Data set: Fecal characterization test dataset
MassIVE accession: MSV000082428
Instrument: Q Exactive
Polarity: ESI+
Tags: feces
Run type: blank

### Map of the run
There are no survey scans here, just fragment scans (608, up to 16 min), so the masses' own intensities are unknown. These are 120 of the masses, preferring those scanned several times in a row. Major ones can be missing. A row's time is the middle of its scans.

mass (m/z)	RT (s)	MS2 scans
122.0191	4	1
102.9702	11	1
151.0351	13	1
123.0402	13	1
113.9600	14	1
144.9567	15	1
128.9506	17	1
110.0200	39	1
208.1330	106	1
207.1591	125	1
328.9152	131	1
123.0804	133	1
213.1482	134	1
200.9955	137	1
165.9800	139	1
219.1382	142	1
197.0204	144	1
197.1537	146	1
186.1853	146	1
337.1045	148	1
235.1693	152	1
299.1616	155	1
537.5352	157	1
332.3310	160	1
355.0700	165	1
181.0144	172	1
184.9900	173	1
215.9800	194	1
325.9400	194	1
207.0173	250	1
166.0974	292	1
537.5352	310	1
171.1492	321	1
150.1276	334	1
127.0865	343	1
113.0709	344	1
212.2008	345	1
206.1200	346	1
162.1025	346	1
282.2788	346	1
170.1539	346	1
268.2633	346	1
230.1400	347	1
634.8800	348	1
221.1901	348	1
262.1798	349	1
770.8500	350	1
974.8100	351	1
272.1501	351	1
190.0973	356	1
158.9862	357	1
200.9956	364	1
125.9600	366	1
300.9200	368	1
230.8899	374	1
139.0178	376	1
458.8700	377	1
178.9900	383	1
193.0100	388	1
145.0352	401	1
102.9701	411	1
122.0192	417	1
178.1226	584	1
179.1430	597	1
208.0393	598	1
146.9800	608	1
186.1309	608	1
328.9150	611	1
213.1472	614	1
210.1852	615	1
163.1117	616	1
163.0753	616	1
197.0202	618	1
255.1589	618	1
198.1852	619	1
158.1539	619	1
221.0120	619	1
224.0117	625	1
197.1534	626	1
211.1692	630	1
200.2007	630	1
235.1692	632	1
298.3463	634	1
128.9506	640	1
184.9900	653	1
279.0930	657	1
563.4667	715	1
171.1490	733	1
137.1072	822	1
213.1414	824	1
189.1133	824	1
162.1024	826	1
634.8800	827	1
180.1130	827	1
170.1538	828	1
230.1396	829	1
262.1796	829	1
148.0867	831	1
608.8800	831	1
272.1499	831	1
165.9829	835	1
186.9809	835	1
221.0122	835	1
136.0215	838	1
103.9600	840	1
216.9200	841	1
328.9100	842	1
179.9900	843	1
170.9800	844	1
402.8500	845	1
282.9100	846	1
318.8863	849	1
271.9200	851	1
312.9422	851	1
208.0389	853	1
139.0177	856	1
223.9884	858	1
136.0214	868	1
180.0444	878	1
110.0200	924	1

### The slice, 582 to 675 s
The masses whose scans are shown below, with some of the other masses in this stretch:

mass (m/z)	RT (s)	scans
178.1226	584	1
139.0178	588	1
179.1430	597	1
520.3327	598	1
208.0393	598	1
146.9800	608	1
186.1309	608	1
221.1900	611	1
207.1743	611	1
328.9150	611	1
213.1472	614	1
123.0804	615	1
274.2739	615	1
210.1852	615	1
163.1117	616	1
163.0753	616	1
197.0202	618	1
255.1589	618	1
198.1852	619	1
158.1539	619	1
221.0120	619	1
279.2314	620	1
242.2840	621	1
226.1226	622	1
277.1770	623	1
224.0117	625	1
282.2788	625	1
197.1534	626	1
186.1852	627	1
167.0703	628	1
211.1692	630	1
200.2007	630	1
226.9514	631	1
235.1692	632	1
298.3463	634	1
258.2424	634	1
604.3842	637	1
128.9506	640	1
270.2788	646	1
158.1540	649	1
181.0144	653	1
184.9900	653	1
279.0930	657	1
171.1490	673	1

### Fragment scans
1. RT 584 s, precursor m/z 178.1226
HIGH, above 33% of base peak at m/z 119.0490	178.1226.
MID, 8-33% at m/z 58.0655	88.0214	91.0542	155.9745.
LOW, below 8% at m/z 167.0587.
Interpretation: The ion is C11H16NO+.
Annotated peaks: m/z 178.1226 C11H16NO+ precursor; m/z 119.0490 C8H7O+; m/z 91.0542 C7H7+; m/z 58.0655 C3H8N+
Candidates for C11H16NO [M]+, with the chance of each: (3-formylphenyl)methyl-trimethylazanium, C[N+](C)(C)Cc1cccc(C=O)c1, p=0.18; (2-formylphenyl)methyl-trimethylazanium, C[N+](C)(C)Cc1ccccc1C=O, p=0.18; trimethyl(phenacyl)azanium, C[N+](C)(C)CC(=O)c1ccccc1, p=0.16; (4-formylphenyl)methyl-trimethylazanium, C[N+](C)(C)Cc1ccc(C=O)cc1, p=0.04; something else, p=0.44

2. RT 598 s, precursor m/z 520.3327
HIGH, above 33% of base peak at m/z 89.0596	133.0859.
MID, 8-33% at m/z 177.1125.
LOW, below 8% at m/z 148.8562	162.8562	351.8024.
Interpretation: undecaethylene glycol, OCCOCCOCCOCCOCCOCCOCCOCCOCCOCCOCCO or a close isomer (C22H46O12, [M+NH4]+). Class: Organooxygen compounds.
Annotated peaks: m/z 177.1125 C8H17O4+; m/z 133.0859 C6H13O3+; m/z 89.0596 C4H9O2+
Candidates for C22H46O12 [M+NH4]+, with the chance of each: undecaethylene glycol, OCCOCCOCCOCCOCCOCCOCCOCCOCCOCCOCCO, p=0.47; something else, p=0.53

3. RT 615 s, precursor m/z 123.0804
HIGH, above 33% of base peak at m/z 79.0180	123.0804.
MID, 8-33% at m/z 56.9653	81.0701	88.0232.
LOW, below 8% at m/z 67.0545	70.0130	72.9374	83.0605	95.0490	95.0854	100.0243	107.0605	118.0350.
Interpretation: C8H11O+; most likely C8H10O as [M+H]+. No structure assigned.
Annotated peaks: m/z 123.0804 C8H11O+ precursor; m/z 95.0854 C7H11+; m/z 81.0701 C6H9+; m/z 79.0180 C5H3O+; m/z 67.0545 C5H7+

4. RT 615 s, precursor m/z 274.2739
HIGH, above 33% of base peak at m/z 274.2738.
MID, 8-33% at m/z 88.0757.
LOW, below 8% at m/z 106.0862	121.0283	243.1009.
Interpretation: The ion is C16H36NO2+.
Annotated peaks: m/z 274.2738 C16H36NO2+ precursor; m/z 106.0862 C4H12NO2+; m/z 88.0757 C4H10NO+

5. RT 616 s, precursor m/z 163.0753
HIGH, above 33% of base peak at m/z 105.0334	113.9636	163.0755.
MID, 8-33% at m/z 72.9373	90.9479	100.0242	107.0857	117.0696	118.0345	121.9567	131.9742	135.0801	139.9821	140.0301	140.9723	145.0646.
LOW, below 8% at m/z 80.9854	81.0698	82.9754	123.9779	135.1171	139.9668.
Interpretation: Best ion formula, uncertain: C10H11O2+.

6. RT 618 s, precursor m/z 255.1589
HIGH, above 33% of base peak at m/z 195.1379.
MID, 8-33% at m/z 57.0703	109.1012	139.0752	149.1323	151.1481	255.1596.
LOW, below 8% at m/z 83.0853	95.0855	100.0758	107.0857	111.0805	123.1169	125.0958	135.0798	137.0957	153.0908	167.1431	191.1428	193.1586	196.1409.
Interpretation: C14H23O4+; most likely C14H22O4 as [M+H]+. No structure assigned.
Annotated peaks: m/z 255.1596 C14H23O4+ precursor; m/z 195.1379 C12H19O2+; m/z 193.1586 C13H21O+; m/z 191.1428 C13H19O+; m/z 167.1431 C11H19O+; m/z 151.1481 C11H19+; m/z 149.1323 C11H17+; m/z 139.0752 C8H11O2+; m/z 137.0957 C9H13O+; m/z 135.0798 C9H11O+; m/z 125.0958 C8H13O+; m/z 109.1012 C8H13+; m/z 95.0855 C7H11+; m/z 57.0703 C4H9+

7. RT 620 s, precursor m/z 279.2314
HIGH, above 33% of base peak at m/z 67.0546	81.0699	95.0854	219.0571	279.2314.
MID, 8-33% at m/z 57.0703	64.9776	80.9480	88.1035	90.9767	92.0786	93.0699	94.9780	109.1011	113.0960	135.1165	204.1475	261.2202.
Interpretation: The ion is C18H31O2+.
Annotated peaks: m/z 279.2314 C18H31O2+ precursor; m/z 261.2202 C18H29O+; m/z 135.1165 C10H15+; m/z 113.0960 C7H13O+; m/z 109.1011 C8H13+; m/z 95.0854 C7H11+; m/z 93.0699 C7H9+; m/z 81.0699 C6H9+; m/z 67.0546 C5H7+; m/z 57.0703 C4H9+

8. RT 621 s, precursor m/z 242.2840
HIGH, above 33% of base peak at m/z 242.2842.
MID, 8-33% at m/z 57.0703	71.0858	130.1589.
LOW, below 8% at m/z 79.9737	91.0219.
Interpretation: The ion is C16H36N+. Class: Organonitrogen compounds.
Annotated peaks: m/z 242.2842 C16H36N+ precursor; m/z 130.1589 C8H20N+; m/z 71.0858 C5H11+; m/z 57.0703 C4H9+

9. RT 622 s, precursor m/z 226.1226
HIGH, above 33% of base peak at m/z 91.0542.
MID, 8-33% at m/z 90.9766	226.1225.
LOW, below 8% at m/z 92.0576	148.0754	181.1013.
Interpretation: The ion is C15H16NO+.
Annotated peaks: m/z 226.1225 C15H16NO+ precursor; m/z 181.1013 C14H13+; m/z 148.0754 C9H10NO+; m/z 91.0542 C7H7+

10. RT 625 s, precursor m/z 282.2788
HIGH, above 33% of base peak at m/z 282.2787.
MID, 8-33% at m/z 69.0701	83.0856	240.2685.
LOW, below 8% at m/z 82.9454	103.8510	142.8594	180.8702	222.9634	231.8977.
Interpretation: C18H36NO+; most likely C18H35NO as [M+H]+. No structure assigned.
Annotated peaks: m/z 282.2787 C18H36NO+ precursor; m/z 240.2685 C16H34N+; m/z 83.0856 C6H11+; m/z 69.0701 C5H9+

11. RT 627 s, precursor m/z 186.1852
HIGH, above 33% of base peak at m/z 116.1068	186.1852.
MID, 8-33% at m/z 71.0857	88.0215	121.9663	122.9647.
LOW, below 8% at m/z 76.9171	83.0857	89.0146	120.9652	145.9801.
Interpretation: C11H24NO+; most likely C11H23NO as [M+H]+. No structure assigned.
Annotated peaks: m/z 186.1852 C11H24NO+ precursor; m/z 116.1068 C6H14NO+; m/z 83.0857 C6H11+; m/z 71.0857 C5H11+
Candidates for C11H23NO [M+H]+, with the chance of each: CCC(C)CNC(=O)C(C)C(C)C (in silico), p=0.10; N-[(2S)-2-methylbutyl]hexanamide, CCCCCC(=O)NCC(C)CC, p=0.06; 3-methyl-N-(2-methylbutyl)pentanamide, CCC(C)CNC(=O)CC(C)CC, p=0.06; N-pentylhexanamide, CCCCCNC(=O)CCCCC, p=0.04; something else, p=0.74

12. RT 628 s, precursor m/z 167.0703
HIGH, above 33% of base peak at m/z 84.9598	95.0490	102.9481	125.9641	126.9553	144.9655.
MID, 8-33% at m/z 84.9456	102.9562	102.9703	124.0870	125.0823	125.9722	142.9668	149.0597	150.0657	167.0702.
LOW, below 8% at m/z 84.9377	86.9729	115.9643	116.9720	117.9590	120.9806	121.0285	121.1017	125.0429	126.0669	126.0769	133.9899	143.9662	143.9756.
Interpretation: The ion is C9H11O3+. Much of the strong signal is not assigned to this ion.

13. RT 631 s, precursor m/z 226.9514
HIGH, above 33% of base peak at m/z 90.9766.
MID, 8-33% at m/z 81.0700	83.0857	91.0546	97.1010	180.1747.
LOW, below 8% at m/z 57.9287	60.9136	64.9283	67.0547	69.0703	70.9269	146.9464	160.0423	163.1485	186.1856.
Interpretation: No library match. No formula scored well.

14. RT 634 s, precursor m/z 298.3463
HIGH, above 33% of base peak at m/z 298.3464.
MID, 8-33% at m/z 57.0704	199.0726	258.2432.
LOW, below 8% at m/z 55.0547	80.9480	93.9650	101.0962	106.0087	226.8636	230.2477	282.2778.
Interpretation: The ion is C20H44N+.

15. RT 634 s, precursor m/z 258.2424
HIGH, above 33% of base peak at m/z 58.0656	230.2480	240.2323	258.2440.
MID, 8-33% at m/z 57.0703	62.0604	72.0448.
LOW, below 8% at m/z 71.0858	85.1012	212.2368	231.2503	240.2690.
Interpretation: The ion is C15H32NO2+. Class: Carboxylic acids and derivatives.
Annotated peaks: m/z 258.2440 C15H32NO2+ precursor; m/z 240.2323 C15H30NO+; m/z 230.2480 C14H32NO+; m/z 212.2368 C14H30N+; m/z 85.1012 C6H13+; m/z 72.0448 C3H6NO+; m/z 71.0858 C5H11+; m/z 62.0604 C2H8NO+; m/z 58.0656 C3H8N+; m/z 57.0703 C4H9+

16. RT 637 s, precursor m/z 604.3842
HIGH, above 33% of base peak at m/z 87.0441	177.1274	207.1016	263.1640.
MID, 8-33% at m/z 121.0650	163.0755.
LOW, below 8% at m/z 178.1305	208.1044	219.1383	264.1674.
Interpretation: Cc1cc(CCC(=O)OCCOCCOCCOC(=O)CCc2cc(C)c(O)c(C(C)(C)C)c2)cc(C(C)(C)C)c1O or a close isomer (C34H50O8, [M+NH4]+). Class: Benzene and substituted derivatives.
Annotated peaks: m/z 263.1640 C16H23O3+; m/z 219.1383 C14H19O2+; m/z 207.1016 C12H15O3+; m/z 177.1274 C12H17O+; m/z 163.0755 C10H11O2+; m/z 121.0650 C8H9O+; m/z 87.0441 C4H7O2+
Candidates for C34H50O8 [M+NH4]+, with the chance of each: Cc1cc(CCC(=O)OCCOCCOCCOC(=O)CCc2cc(C)c(O)c(C(C)(C)C)c2)cc(C(C)(C)C)c1O, p=0.43; something else, p=0.57

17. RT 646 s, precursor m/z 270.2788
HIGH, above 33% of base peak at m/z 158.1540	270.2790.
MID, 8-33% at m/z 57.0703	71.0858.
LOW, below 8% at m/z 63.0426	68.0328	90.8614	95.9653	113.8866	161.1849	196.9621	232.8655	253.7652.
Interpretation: C17H36NO+; most likely C17H35NO as [M+H]+. No structure assigned.
Annotated peaks: m/z 270.2790 C17H36NO+ precursor; m/z 158.1540 C9H20NO+; m/z 71.0858 C5H11+; m/z 57.0703 C4H9+
Candidates for C17H35NO [M+H]+, with the chance of each: N,N-bis(2-ethylhexyl)formamide, CCCCC(CC)CN(C=O)CC(CC)CCCC, p=0.15; N,N-dioctylformamide, CCCCCCCCN(C=O)CCCCCCCC, p=0.06; N-octylnonanamide, CCCCCCCCNC(=O)CCCCCCCC, p=0.04; something else, p=0.75

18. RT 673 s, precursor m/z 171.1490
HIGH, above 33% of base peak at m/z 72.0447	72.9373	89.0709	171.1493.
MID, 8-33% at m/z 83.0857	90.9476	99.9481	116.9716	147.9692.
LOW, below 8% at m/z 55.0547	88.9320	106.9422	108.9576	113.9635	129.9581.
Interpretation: C9H19N2O+; most likely C9H18N2O as [M+H]+. No structure assigned.
Annotated peaks: m/z 171.1493 C9H19N2O+ precursor; m/z 89.0709 C3H9N2O+; m/z 83.0857 C6H11+; m/z 72.0447 C3H6NO+; m/z 55.0547 C4H7+
Candidates for C9H18N2O [M+H]+, with the chance of each: 3-Cyclohexyl-1,1-dimethylurea, CN(C)C(=O)NC1CCCCC1, p=0.29; something else, p=0.71

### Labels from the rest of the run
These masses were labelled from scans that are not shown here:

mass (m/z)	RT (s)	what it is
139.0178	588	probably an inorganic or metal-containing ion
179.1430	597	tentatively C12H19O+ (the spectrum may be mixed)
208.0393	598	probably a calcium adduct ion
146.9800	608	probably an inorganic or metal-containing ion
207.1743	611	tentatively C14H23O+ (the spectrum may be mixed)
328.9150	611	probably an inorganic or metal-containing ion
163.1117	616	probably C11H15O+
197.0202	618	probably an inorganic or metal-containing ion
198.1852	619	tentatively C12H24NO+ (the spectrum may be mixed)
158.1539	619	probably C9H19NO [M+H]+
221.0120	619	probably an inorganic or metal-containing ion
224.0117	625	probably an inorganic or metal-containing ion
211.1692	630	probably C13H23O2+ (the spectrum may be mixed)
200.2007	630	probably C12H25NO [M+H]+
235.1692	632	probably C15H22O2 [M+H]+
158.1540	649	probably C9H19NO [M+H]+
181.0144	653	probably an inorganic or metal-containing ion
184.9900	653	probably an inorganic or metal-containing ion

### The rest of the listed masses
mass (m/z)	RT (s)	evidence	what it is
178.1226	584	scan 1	C11H16NO+
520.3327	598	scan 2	undecaethylene glycol or an isomer, C22H46O12 [M+NH4]+, usually a lab contaminant
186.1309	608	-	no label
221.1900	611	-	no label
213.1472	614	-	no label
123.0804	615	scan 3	probably C8H10O [M+H]+
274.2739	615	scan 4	C16H36NO2+
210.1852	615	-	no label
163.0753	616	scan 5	tentatively C10H11O2+
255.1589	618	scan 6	probably C14H22O4 [M+H]+
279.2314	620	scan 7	C18H31O2+
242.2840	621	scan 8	C16H36N+
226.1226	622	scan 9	C15H16NO+
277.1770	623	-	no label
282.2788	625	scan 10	probably C18H35NO [M+H]+
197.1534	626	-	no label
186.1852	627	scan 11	probably C11H23NO [M+H]+
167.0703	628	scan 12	probably C9H11O3+ (the spectrum may be mixed)
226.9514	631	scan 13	no label
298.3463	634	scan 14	probably C20H44N+
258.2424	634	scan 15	C15H32NO2+
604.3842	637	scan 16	Cc1cc(CCC(=O)OCCOCCOCCOC(=O)CCc2cc(C)c(O)c(C(C)(C)C)c2)cc(C(C)(C)C)c1O or an isomer, C34H50O8 [M+NH4]+, usually a lab contaminant
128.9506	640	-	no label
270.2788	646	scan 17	probably C17H35NO [M+H]+
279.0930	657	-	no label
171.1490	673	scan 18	probably C9H18N2O [M+H]+